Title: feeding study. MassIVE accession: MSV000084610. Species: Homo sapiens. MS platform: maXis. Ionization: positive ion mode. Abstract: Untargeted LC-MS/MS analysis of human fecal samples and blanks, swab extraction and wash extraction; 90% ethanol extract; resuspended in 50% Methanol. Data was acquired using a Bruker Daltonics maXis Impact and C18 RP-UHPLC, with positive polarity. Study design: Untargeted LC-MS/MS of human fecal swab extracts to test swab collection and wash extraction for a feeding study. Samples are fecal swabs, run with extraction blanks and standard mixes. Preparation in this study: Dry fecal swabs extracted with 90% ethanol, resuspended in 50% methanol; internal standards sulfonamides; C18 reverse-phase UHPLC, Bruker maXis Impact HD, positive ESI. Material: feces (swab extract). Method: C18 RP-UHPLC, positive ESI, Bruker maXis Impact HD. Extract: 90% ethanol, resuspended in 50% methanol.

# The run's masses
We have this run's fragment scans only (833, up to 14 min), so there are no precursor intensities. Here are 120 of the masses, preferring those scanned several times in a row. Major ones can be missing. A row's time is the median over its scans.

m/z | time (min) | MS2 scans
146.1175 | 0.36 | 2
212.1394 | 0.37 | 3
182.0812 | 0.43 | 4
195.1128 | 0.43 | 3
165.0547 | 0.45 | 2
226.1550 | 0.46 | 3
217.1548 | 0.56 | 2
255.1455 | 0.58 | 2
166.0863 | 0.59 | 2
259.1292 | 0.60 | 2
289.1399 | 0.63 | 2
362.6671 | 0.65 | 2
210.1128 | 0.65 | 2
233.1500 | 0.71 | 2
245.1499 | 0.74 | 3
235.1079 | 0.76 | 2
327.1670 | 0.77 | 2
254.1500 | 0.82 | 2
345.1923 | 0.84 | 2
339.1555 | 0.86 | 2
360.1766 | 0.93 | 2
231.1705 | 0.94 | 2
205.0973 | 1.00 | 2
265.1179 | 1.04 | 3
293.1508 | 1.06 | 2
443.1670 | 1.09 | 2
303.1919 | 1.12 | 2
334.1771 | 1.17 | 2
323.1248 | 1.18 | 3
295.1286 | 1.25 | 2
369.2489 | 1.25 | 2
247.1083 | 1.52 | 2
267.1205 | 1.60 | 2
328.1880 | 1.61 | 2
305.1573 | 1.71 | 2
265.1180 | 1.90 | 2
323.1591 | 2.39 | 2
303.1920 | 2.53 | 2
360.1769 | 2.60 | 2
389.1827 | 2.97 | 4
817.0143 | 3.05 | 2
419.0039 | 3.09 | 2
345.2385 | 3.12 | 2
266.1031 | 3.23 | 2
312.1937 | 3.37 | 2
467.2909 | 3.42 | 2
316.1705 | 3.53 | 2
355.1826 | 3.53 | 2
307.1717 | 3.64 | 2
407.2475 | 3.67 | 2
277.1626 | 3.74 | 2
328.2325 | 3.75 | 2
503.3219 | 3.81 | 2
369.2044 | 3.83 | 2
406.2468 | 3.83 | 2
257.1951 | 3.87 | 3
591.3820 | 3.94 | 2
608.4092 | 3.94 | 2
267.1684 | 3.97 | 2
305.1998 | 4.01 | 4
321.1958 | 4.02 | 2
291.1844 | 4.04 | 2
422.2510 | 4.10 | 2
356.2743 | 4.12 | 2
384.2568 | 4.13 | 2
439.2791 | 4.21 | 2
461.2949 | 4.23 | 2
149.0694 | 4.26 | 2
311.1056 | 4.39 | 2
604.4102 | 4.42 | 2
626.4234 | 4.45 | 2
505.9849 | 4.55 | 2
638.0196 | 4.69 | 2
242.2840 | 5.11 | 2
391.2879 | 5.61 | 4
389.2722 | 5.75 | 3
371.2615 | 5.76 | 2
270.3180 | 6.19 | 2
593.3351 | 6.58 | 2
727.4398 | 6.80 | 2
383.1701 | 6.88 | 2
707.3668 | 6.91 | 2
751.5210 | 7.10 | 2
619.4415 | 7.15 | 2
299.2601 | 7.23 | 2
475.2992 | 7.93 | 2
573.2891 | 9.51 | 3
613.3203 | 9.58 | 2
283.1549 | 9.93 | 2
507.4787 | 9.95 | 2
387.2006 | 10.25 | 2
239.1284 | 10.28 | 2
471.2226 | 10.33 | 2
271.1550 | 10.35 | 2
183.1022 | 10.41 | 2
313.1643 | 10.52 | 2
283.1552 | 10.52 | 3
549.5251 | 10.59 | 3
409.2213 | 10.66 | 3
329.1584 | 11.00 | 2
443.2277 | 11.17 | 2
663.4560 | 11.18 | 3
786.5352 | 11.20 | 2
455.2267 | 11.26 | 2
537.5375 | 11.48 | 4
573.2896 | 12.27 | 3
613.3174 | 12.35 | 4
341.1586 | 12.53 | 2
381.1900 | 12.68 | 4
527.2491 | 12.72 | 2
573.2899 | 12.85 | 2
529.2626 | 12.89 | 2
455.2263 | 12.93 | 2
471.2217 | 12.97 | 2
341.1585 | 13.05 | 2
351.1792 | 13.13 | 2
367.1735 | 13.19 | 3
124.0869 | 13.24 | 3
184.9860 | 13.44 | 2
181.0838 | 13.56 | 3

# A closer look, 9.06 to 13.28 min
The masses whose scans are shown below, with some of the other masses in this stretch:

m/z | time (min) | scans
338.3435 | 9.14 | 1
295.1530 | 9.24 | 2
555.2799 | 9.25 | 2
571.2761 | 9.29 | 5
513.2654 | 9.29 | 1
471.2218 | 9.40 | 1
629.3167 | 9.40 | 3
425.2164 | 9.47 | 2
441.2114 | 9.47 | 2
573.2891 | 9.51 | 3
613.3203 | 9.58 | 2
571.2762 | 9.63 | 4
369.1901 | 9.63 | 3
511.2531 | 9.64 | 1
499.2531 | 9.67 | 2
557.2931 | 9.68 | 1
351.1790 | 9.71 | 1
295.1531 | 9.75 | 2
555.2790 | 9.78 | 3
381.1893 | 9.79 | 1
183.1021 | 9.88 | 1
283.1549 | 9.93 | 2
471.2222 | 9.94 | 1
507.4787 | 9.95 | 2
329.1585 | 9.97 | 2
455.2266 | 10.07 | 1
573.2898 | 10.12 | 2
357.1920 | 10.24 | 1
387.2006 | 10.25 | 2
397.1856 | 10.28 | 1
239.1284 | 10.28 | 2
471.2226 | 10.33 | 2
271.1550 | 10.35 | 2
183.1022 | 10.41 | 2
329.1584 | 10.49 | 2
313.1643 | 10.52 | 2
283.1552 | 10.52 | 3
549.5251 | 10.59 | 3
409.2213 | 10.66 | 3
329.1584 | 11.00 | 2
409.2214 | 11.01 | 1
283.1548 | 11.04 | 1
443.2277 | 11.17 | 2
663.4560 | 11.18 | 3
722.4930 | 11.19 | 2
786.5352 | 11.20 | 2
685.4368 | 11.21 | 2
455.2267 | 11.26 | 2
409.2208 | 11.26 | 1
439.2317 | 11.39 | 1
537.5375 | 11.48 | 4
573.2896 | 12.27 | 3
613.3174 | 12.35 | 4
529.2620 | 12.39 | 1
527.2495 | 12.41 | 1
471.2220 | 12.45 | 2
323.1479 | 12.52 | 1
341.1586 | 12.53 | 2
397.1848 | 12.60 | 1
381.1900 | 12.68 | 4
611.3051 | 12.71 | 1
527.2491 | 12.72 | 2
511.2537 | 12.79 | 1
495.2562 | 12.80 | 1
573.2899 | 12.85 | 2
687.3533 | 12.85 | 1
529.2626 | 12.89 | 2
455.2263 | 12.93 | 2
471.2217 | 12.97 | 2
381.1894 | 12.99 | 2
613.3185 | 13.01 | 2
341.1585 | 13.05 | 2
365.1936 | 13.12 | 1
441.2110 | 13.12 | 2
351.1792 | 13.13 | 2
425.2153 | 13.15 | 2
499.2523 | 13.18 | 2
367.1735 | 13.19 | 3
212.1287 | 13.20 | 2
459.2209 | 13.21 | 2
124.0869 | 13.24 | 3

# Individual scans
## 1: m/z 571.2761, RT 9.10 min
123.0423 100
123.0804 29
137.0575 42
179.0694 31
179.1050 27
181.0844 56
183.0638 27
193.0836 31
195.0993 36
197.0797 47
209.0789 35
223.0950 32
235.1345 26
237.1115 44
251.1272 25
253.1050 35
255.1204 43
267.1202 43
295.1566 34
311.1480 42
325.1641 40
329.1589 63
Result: Formula candidates: C26H44NaO12+ 0.08.

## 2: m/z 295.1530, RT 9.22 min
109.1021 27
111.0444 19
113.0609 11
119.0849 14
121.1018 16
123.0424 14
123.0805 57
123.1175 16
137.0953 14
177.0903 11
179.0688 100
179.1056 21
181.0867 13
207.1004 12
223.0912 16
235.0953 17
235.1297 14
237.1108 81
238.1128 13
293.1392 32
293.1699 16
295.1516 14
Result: Losses from the precursor: C2H4O2 to 235.1297. Low-mass fragments fit 123.1175 C9H15+, 121.1018 C9H13+, 109.1021 C8H13+. Formula candidates: C16H23O5+ 0.41.

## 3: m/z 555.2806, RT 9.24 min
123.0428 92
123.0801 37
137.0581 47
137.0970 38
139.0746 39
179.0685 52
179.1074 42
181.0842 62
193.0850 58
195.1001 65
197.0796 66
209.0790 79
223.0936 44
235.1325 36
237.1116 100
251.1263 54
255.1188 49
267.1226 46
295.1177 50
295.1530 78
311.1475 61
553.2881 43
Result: Formula candidates: C28H43O11+ 0.26; C26H44NaO11+ 0.08.

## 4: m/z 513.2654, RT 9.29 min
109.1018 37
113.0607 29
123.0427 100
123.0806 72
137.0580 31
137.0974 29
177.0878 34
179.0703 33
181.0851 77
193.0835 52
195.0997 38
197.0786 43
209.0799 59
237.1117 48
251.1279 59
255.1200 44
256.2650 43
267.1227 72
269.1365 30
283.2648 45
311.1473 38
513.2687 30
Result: Low-mass fragments fit 109.1018 C8H13+.

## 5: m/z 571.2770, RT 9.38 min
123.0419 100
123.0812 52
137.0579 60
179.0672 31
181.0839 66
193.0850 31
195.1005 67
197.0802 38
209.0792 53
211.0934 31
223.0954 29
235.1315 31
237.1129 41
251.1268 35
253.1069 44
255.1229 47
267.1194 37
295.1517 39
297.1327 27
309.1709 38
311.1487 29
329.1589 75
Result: No annotation.

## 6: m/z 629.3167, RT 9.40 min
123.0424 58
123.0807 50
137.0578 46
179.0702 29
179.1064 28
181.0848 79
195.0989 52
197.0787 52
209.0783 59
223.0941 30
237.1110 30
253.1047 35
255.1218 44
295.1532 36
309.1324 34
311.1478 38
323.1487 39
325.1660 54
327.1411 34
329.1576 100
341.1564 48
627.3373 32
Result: Formula candidates: C29H50NaO13+ 0.09.

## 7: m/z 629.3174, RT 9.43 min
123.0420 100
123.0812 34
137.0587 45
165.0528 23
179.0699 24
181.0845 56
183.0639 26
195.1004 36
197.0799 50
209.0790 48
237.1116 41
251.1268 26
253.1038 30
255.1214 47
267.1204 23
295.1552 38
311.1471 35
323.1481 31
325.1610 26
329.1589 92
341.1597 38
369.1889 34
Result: Formula candidates: C29H50NaO13+ 0.12.

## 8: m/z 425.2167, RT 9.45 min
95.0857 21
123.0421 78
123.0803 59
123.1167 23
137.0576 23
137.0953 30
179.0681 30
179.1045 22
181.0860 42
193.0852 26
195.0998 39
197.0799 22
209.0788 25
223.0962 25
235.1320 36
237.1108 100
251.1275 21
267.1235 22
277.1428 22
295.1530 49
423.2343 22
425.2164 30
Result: C20H34NaO8+; most likely C20H34O8 as [M+Na]+. No structure assigned. A better scan would help confirm this.
Assigned peaks: 425.2164: C20H34NaO8+ (precursor); 277.1428: C14H22NaO4+; 181.0860: C10H13O3+; 179.1045: C9H16NaO2+; 179.0681: C8H12NaO3+; 137.0576: C6H10NaO2+; 123.1167: C9H15+; 123.0421: C5H8NaO2+; 95.0857: C7H11+

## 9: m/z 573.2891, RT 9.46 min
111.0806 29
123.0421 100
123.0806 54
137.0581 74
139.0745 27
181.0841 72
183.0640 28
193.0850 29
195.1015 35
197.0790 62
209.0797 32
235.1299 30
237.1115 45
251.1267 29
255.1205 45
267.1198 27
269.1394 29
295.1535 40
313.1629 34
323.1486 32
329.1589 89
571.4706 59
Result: Formula candidates: C26H46NaO12+ 0.10.

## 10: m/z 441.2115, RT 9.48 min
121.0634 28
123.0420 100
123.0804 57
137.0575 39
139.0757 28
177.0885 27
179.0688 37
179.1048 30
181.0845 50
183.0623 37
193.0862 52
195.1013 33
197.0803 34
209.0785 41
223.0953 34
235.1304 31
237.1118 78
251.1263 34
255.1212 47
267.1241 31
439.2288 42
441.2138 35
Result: Tentative composition C20H34NaO9+. A better scan would help confirm this.
Assigned peaks: 441.2138: C20H34NaO9+ (precursor); 267.1241: C14H19O5+; 193.0862: C11H13O3+; 183.0623: C7H12NaO4+; 177.0885: C9H14NaO2+; 139.0757: C8H11O2+; 137.0575: C6H10NaO2+; 123.0420: C5H8NaO2+

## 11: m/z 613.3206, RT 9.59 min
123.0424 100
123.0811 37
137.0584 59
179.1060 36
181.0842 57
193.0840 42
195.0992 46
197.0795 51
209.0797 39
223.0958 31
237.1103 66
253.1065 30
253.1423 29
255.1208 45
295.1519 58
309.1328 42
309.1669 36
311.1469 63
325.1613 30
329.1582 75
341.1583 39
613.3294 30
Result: Formula candidates: C31H49O12+ 0.17; C38H45O7+ 0.12.

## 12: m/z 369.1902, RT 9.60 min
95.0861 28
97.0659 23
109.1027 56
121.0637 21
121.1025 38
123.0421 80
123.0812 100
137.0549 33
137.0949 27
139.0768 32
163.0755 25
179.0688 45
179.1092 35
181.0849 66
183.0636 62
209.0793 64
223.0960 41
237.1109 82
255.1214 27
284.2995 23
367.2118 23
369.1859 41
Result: C17H30NaO7+; most likely C17H30O7 as [M+Na]+. No structure assigned. A better scan would help confirm this.
Assigned peaks: 369.1859: C17H30NaO7+ (precursor); 237.1109: C11H18NaO4+; 223.0960: C10H16NaO4+; 209.0793: C9H14NaO4+; 163.0755: C10H11O2+; 139.0768: C8H11O2+; 123.0421: C5H8NaO2+; 121.1025: C9H13+; 109.1027: C8H13+; 97.0659: C6H9O+; 95.0861: C7H11+

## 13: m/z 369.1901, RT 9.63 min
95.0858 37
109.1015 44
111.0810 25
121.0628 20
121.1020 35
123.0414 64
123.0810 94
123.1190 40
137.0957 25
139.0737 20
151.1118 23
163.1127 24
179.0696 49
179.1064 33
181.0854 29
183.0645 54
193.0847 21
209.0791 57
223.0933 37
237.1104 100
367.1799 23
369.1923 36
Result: Tentative composition C17H30NaO7+. A better scan would help confirm this.
Assigned peaks: 369.1923: C17H30NaO7+ (precursor); 237.1104: C11H18NaO4+; 223.0933: C10H16NaO4+; 209.0791: C9H14NaO4+; 163.1127: C11H15O+; 151.1118: C10H15O+; 137.0957: C9H13O+; 123.0414: C5H8NaO2+; 121.1020: C9H13+; 121.0628: C6H10NaO+; 111.0810: C7H11O+; 109.1015: C8H13+; 95.0858: C7H11+

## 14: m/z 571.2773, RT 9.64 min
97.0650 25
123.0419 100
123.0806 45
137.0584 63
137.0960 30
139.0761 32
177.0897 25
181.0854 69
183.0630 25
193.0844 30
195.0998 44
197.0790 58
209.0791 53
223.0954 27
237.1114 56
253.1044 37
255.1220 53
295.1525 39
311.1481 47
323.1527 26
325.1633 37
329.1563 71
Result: Unknown.

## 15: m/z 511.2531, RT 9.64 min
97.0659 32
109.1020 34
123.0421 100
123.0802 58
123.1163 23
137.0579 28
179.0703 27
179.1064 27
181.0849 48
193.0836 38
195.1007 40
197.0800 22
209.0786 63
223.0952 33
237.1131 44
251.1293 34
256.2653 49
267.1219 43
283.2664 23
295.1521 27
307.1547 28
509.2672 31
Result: Low-mass fragments fit 109.1020 C8H13+. Formula candidates: C24H40NaO10+ 0.09.

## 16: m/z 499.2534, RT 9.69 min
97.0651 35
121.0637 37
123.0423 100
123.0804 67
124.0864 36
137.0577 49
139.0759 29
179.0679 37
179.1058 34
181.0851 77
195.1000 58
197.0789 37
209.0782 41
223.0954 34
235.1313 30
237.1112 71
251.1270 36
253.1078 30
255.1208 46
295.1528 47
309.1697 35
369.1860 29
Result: Formula candidates: C23H40NaO10+ 0.11.

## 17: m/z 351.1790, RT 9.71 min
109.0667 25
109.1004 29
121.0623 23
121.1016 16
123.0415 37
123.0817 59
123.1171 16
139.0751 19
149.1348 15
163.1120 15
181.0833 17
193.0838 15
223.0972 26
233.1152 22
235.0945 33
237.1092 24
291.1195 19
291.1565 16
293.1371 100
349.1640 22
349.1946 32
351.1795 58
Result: C17H28NaO6+; most likely C17H28O6 as [M+Na]+. No structure assigned.
Assigned peaks: 351.1795: C17H28NaO6+ (precursor); 291.1565: C15H24NaO4+ (loss of C2H4O2); 291.1195: C14H20NaO5+ (loss of C3H8O); 237.1092: C11H18NaO4+; 235.0945: C11H16NaO4+; 223.0972: C12H15O4+; 181.0833: C8H14NaO3+; 163.1120: C11H15O+; 139.0751: C8H11O2+; 123.1171: C9H15+; 123.0415: C5H8NaO2+; 121.1016: C9H13+; 121.0623: C6H10NaO+; 109.0667: C7H9O+

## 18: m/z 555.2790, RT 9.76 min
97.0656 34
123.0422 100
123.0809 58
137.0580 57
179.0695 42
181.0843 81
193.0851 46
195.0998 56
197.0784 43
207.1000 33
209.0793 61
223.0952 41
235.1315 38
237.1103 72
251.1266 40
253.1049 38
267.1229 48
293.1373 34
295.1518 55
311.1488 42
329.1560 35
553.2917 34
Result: Formula candidates: C28H43O11+ 0.19; C26H44NaO11+ 0.12.

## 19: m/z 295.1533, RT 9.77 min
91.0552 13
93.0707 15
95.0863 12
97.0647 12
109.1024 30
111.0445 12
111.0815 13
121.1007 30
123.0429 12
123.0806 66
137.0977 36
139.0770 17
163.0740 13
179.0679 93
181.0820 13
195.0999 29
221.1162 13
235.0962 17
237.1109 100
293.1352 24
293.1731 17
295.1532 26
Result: Low-mass fragments fit 109.1024 C8H13+, 95.0863 C7H11+, 93.0707 C7H9+.

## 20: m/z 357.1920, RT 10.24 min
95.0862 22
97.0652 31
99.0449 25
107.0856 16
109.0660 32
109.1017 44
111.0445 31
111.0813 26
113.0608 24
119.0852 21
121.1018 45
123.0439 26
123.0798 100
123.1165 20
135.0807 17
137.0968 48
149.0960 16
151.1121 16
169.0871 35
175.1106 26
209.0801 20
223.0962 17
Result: Formula candidates: C18H29O7+ 0.56; C19H25N4O3+ 0.22. If right, neutral C18H28O7, [M+H]+. Under C18H29O7+: fragments: 223.0962 C12H15O4+, 209.0801 C11H13O4+, 175.1106 C12H15O+, 169.0871 C9H13O3+, 151.1121 C10H15O+, 149.0960 C10H13O+, 137.0968 C9H13O+, 135.0807 C9H11O+, 123.1165 C9H15+, 123.0439 C7H7O2+, 121.1018 C9H13+, 119.0852 C9H11+, 113.0608 C6H9O2+, 111.0813 C7H11O+, 111.0445 C6H7O2+, 109.1017 C8H13+, 109.0660 C7H9O+, 107.0856 C8H11+, 99.0449 C5H7O2+, 97.0652 C6H9O+, 95.0862 C7H11+.

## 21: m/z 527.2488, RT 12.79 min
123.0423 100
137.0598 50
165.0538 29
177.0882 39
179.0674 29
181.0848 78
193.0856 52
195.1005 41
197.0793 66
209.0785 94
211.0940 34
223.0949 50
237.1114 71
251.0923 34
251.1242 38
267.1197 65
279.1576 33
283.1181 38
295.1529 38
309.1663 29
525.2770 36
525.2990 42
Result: Formula candidates: C24H40NaO11+ 0.09.

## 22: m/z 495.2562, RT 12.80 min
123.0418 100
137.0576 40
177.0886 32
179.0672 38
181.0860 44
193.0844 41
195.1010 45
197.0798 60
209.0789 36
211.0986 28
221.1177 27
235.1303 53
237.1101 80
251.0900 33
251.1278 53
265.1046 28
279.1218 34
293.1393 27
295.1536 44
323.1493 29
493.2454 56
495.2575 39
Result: Formula candidates: C24H40NaO9+ 0.11.

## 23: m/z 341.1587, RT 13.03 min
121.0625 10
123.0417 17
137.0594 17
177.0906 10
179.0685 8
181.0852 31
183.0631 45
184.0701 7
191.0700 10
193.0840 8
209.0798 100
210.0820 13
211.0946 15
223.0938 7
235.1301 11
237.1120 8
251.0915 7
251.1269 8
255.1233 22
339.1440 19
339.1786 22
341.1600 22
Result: Tentative composition C15H26NaO7+. The call may need more than this one scan.
Assigned peaks: 341.1600: C15H26NaO7+ (precursor); 235.1301: C12H20NaO3+; 223.0938: C10H16NaO4+; 209.0798: C9H14NaO4+; 193.0840: C9H14NaO3+; 191.0700: C9H12NaO3+; 137.0594: C8H9O2+; 123.0417: C5H8NaO2+; 121.0625: C6H10NaO+

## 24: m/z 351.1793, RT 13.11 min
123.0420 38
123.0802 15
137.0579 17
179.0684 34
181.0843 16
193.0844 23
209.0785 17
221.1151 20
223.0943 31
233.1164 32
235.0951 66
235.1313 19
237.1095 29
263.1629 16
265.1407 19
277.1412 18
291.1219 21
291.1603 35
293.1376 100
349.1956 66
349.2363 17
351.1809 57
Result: C17H28NaO6+; most likely C17H28O6 as [M+Na]+. No structure assigned.
Assigned peaks: 351.1809: C17H28NaO6+ (precursor); 291.1603: C17H23O4+; 291.1219: C14H20NaO5+ (loss of C3H8O); 235.0951: C11H16NaO4+; 123.0420: C5H8NaO2+

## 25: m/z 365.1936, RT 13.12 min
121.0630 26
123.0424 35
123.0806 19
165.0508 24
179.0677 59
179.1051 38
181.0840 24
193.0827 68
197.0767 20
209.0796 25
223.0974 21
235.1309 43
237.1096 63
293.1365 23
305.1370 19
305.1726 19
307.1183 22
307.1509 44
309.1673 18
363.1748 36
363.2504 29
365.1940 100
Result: Losses from the precursor: C2H4O2 to 305.1726. Formula candidates: C18H30NaO6+ 0.11. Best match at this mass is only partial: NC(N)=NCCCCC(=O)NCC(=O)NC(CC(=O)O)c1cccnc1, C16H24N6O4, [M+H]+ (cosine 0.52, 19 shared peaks).

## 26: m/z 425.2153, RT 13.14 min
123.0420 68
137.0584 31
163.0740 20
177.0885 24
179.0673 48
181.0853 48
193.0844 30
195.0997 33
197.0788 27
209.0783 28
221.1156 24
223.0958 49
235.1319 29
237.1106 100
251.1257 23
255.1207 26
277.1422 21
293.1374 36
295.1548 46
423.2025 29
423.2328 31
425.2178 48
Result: C20H34NaO8+; most likely C20H34O8 as [M+Na]+. No structure assigned. A better scan would help confirm this.
Assigned peaks: 425.2178: C20H34NaO8+ (precursor); 293.1374: C14H22NaO5+; 277.1422: C14H22NaO4+; 209.0783: C9H14NaO4+; 179.0673: C8H12NaO3+; 177.0885: C9H14NaO2+; 123.0420: C5H8NaO2+

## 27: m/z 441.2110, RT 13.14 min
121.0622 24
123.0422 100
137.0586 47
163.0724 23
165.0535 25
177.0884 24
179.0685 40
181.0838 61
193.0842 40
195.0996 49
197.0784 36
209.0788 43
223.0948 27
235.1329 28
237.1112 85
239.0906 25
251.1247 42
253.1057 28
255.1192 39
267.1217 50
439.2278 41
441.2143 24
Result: Formula candidates: C20H34NaO9+ 0.11.

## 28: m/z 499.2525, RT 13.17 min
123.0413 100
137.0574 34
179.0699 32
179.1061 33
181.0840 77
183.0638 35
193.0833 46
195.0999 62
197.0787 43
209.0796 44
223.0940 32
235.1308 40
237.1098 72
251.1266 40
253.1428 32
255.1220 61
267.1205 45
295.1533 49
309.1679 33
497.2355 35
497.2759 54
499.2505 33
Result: Tentative composition C23H40NaO10+. A better scan would help confirm this.
Assigned peaks: 499.2505: C23H40NaO10+ (precursor); 193.0833: C9H14NaO3+; 137.0574: C6H10NaO2+; 123.0413: C5H8NaO2+

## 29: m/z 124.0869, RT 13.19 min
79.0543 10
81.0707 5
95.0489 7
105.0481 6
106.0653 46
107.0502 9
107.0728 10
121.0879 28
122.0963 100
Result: Tentative composition C6H10N3+. A better scan would help confirm this. Much of the strong signal is not assigned to this ion.

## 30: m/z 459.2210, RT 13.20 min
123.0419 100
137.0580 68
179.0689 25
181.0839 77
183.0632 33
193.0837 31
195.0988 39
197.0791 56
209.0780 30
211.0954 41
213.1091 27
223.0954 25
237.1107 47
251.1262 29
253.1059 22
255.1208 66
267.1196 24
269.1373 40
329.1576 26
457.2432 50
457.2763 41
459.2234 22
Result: No confident match or formula.

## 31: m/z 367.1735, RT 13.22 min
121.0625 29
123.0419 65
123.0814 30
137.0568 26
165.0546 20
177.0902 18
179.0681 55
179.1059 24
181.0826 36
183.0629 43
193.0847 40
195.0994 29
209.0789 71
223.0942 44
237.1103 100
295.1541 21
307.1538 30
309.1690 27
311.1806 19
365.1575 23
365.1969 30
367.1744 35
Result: Tentative composition C17H28NaO7+. The call may need more than this one scan.
Assigned peaks: 367.1744: C17H28NaO7+ (precursor); 311.1806: C15H28NaO5+ (loss of C2O2); 183.0629: C7H12NaO4+; 181.0826: C8H14NaO3+; 179.0681: C8H12NaO3+; 165.0546: C9H9O3+; 137.0568: C6H10NaO2+; 123.0419: C5H8NaO2+; 121.0625: C6H10NaO+

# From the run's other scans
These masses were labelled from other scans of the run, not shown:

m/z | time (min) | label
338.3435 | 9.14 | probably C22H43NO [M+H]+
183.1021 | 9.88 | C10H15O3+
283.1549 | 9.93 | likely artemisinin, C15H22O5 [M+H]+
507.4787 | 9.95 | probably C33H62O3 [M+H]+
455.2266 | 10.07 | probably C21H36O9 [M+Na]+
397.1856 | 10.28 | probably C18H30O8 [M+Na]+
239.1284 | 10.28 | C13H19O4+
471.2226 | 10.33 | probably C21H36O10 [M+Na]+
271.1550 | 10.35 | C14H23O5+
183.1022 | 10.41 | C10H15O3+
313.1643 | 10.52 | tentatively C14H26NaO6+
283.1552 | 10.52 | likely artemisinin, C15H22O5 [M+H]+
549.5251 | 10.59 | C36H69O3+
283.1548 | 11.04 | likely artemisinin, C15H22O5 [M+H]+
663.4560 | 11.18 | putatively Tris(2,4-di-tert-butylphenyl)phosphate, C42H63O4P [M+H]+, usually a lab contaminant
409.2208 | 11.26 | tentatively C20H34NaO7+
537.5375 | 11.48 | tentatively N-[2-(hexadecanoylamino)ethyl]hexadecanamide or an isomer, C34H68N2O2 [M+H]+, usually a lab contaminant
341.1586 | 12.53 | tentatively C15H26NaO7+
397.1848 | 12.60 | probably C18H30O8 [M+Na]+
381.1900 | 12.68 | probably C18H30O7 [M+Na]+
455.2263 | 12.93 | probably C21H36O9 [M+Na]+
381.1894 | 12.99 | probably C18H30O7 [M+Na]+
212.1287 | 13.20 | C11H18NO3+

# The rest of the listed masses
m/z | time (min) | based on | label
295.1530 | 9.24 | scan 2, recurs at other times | no label (perhaps background, or a peak's tail)
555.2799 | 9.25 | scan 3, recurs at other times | no label (perhaps background, or a peak's tail)
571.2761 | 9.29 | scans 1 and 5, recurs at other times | no label (perhaps background, or a peak's tail)
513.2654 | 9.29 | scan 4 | no label
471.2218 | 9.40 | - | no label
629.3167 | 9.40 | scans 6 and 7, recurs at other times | no label (perhaps background, or a peak's tail)
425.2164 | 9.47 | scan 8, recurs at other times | probably C20H34O8 [M+Na]+ (perhaps background, or a peak's tail)
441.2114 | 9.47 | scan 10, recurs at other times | tentatively C20H34NaO9+ (perhaps background, or a peak's tail)
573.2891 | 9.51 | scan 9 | no label
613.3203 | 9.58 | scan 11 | no label
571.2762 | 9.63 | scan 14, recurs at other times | no label (perhaps background, or a peak's tail)
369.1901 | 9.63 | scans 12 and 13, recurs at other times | probably C17H30O7 [M+Na]+ (perhaps background, or a peak's tail)
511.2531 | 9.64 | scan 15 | no label
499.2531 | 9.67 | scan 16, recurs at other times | no label (perhaps background, or a peak's tail)
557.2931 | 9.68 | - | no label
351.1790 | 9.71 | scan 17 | probably C17H28O6 [M+Na]+
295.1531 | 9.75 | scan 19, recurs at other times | no label (perhaps background, or a peak's tail)
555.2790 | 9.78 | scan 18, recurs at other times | no label (perhaps background, or a peak's tail)
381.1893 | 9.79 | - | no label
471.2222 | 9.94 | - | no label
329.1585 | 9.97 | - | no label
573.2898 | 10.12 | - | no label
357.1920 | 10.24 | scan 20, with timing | probably [M+H-H2O]+ of the molecule that gives 397.1856 (C18H30O8)
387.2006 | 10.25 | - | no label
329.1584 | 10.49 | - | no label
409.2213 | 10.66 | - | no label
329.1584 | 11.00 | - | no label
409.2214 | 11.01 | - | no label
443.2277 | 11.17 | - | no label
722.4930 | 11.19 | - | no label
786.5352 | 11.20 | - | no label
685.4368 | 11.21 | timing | probably [M+Na]+ of the molecule that gives 663.4560 (putatively Tris(2,4-di-tert-butylphenyl)phosphate), usually a lab contaminant
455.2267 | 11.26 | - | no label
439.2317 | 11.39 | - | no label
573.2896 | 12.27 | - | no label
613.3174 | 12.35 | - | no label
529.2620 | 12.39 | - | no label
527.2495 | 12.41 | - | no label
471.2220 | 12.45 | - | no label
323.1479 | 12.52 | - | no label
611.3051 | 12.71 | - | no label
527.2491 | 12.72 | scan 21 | no label
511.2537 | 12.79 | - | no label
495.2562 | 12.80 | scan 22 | no label
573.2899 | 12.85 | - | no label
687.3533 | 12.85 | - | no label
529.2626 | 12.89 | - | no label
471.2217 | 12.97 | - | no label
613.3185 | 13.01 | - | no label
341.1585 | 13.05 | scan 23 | tentatively C15H26NaO7+
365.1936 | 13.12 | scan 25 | no label
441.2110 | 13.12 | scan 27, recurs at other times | no label (perhaps background, or a peak's tail)
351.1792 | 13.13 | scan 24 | probably C17H28O6 [M+Na]+
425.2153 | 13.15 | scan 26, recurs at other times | probably C20H34O8 [M+Na]+ (perhaps background, or a peak's tail)
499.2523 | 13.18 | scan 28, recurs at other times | tentatively C23H40NaO10+ (perhaps background, or a peak's tail)
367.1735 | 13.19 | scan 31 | tentatively C17H28NaO7+
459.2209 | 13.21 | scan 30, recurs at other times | no label (perhaps background, or a peak's tail)
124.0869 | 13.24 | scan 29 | tentatively C6H10N3+ (the spectrum may be mixed)

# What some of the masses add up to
- At 10.28 min, 2 masses probably come from one molecule, C18H30O8: 397.1856 [M+Na]+ and 357.1920 [M+H-H2O]+.
- At 11.18 min, 2 masses probably come from one molecule, putatively Tris(2,4-di-tert-butylphenyl)phosphate (C42H63O4P), usually a lab contaminant: 663.4560 [M+H]+ and 685.4368 [M+Na]+.